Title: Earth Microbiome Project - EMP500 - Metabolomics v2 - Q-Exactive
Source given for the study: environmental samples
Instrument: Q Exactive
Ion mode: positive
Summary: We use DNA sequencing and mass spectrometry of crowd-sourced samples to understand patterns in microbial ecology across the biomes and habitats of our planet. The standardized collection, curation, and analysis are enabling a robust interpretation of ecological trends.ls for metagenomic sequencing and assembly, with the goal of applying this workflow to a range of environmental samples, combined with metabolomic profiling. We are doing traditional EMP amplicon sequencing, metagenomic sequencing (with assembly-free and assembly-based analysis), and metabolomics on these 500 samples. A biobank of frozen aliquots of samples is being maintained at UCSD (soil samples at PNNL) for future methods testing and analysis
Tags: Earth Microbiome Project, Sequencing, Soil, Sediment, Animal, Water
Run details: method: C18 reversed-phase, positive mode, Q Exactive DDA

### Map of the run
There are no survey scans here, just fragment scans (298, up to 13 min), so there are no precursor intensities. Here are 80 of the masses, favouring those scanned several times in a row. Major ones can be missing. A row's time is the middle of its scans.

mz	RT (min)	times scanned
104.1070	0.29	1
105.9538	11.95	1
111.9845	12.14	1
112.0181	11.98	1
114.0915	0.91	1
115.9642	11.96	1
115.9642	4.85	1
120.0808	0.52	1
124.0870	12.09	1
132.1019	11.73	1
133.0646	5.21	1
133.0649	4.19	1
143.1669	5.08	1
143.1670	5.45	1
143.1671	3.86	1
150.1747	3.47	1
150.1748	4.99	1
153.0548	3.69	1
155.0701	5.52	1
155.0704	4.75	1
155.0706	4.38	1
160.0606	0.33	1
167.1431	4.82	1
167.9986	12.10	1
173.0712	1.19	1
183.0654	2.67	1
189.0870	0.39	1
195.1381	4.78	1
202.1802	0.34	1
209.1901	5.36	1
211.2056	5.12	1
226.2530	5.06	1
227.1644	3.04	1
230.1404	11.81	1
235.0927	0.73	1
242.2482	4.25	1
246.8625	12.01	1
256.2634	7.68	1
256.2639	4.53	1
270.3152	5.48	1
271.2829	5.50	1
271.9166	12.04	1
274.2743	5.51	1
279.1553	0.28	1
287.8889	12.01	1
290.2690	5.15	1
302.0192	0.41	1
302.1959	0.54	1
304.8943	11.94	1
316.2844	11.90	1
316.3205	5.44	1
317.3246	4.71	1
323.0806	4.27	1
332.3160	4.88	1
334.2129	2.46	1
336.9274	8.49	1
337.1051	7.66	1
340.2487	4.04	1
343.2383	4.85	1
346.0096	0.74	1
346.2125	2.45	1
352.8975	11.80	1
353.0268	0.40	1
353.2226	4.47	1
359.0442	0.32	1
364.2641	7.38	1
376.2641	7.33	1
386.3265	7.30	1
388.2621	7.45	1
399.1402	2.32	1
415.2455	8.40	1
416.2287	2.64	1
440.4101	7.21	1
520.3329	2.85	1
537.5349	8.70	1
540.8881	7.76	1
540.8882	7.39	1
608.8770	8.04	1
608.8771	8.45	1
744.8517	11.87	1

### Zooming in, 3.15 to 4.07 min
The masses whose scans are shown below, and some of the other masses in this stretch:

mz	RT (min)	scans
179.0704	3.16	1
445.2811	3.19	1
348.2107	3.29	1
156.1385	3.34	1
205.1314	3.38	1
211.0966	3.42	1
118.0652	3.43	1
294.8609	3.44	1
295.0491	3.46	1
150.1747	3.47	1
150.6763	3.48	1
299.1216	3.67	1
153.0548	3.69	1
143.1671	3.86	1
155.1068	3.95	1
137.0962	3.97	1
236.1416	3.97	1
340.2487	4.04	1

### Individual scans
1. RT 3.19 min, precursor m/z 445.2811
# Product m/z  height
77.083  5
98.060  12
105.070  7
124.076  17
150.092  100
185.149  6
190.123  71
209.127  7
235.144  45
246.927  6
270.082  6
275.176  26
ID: Best ion formula, uncertain: C24H37N4O4+. Another ion of the same compound would help confirm this. Confidence 0.67.
Fragment ions:
- m/z 275.176 C16H23N2O2+
- m/z 235.144 C13H19N2O2+
- m/z 190.123 C12H16NO+
- m/z 150.092 C9H12NO+
- m/z 124.076 C7H10NO+
- m/z 105.070 C8H9+
- m/z 98.060 C5H8NO+

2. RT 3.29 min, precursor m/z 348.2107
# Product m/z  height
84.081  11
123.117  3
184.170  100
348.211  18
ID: Ion C19H30N3OS+, likely [M+H]+ of C19H29N3OS; structure open. Confidence 0.81.
Fragment ions:
- m/z 348.211 C19H30N3OS+ (precursor)
- m/z 184.170 C11H22NO+
- m/z 84.081 C5H10N+

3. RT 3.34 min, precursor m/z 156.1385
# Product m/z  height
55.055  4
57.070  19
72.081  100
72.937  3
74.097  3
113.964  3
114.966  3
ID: Ion C9H18NO+, likely [M+H]+ of C9H17NO; structure open. Confidence 0.72.
Fragment ions:
- m/z 72.081 C4H10N+ (C5H8O lost)
- m/z 57.070 C4H9+ (C5H9NO lost)

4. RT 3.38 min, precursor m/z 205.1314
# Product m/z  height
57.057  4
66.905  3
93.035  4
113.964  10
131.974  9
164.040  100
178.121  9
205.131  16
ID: Best ion formula, uncertain: C10H18N2NaO+. Much of the strong signal is not assigned to this ion.

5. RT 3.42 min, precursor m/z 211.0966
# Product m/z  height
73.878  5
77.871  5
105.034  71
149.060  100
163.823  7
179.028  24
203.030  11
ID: Ion C11H15O4+, likely [M+H]+ of C11H14O4; structure open. Confidence 0.87. Likely class: Benzene and substituted derivatives.
Candidates for C11H14O4 [M+H]+, with the chance of each:
- 46% 2-(2-Hydroxyethoxy)ethyl benzoate, O=C(OCCOCCO)c1ccccc1
- 7% 2-(methoxymethoxy)ethyl benzoate, COCOCCOC(=O)c1ccccc1
- 47% other
Fragment ions:
- m/z 149.060 C9H9O2+ (C2H6O2 lost)
- m/z 105.034 C7H5O+

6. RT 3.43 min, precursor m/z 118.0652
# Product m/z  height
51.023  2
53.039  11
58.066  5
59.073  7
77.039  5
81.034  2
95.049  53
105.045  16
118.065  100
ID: Best ion formula, uncertain: C8H8N+.

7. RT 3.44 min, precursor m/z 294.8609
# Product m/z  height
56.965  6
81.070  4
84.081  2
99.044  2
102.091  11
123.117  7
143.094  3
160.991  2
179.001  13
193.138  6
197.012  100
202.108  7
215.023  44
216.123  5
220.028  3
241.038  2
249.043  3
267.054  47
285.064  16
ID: Unassigned.

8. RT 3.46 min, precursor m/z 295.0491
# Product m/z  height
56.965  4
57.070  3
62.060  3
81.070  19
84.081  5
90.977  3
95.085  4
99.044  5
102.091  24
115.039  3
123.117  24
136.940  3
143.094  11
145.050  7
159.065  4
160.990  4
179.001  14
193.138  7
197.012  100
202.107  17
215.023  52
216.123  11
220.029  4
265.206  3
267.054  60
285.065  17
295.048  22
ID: Reads as metal adduct ion. This scan alone may not settle the call. Confidence 0.82.

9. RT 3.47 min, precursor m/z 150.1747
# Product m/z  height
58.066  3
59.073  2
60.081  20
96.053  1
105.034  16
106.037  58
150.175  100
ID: No confident match or formula.

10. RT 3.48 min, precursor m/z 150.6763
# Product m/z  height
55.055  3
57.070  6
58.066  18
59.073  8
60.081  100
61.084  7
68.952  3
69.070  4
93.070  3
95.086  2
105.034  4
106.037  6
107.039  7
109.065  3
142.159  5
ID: No annotation.

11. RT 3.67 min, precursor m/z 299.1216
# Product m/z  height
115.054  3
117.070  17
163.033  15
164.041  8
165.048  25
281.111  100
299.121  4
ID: [M+H]+ of C17H18N2OS; best candidate, uncertain: Cc1ccc2nc(SCC(C)(O)c3ccccc3)[nH]c2c1. Confidence 0.62. Likely class: Benzimidazoles.
Candidates for C17H18N2OS [M+H]+, with the chance of each:
- 62% Cc1ccc2nc(SCC(C)(O)c3ccccc3)[nH]c2c1
- 38% other
Fragment ions:
- m/z 299.121 C17H19N2OS+ (precursor)
- m/z 281.111 C17H17N2S+ (H2O lost)
- m/z 165.048 C8H9N2S+
- m/z 163.033 C8H7N2S+
- m/z 117.070 C9H9+

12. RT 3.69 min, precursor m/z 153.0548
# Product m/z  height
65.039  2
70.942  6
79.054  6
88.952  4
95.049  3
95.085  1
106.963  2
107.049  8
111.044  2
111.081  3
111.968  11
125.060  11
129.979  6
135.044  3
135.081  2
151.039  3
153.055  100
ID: Composition C8H9O3+; not identified further.

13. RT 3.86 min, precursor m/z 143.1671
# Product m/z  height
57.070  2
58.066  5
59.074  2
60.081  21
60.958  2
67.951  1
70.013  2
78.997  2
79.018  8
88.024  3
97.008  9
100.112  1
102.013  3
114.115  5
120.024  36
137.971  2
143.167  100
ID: No annotation.

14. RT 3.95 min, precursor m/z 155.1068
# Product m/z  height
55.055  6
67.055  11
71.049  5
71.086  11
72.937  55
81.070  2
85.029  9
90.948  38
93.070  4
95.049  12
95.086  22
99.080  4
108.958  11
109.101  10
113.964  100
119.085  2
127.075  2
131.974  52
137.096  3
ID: Ion C9H15O2+, likely [M+H]+ of C9H14O2; structure open. Much of the strong signal is not assigned to this ion.

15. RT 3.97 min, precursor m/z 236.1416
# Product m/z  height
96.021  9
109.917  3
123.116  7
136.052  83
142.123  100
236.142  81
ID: Best ion formula, uncertain: C11H23ClNO2+. Confidence 0.66.
Candidates for C11H22ClNO2 [M+H]+, with the chance of each:
- 20% CC1(C)CC(O)CC(C)(C)N1OCCCl (in silico)
- 80% other
Fragment ions:
- m/z 236.142 C11H23ClNO2+ (precursor)
- m/z 142.123 C8H16NO+ (C3H7ClO lost)
- m/z 136.052 C5H11ClNO+
- m/z 123.116 C9H15+
- m/z 96.021 C2H7ClNO+

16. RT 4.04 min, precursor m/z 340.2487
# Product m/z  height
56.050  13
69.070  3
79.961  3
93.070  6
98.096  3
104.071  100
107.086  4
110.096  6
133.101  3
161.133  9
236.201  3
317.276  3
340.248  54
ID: Composition C19H34NO4+; not identified further. Confidence 1.00.
Fragment ions:
- m/z 340.248 C19H34NO4+ (precursor)
- m/z 161.133 C12H17+
- m/z 110.096 C7H12N+
- m/z 104.071 C4H10NO2+
- m/z 93.070 C7H9+
- m/z 56.050 C3H6N+

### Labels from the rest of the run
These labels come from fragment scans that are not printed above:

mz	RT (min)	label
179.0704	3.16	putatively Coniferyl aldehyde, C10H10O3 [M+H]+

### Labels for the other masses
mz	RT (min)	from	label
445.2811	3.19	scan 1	tentatively C24H37N4O4+
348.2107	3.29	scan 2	probably C19H29N3OS [M+H]+
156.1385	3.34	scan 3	probably C9H17NO [M+H]+
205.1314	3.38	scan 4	tentatively C10H18N2NaO+ (the spectrum may be mixed)
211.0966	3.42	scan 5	probably C11H14O4 [M+H]+
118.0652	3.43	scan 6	tentatively C8H8N+
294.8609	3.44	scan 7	unassigned
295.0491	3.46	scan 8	probably a metal adduct ion
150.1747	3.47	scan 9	unassigned
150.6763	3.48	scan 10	unassigned
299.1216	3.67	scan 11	tentatively Cc1ccc2nc(SCC(C)(O)c3ccccc3)[nH]c2c1, C17H18N2OS [M+H]+
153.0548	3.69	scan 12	probably C8H9O3+
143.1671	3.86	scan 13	unassigned
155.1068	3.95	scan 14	probably C9H14O2 [M+H]+ (the spectrum may be mixed)
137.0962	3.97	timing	probably [M+H-H2O]+ of the molecule that gives 155.1068 (C9H14O2)
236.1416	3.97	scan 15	tentatively C11H23ClNO2+
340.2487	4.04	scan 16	C19H34NO4+

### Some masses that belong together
- At 3.95 min, 2 masses probably come from one molecule, C9H14O2: 155.1068 [M+H]+ and 137.0962 [M+H-H2O]+.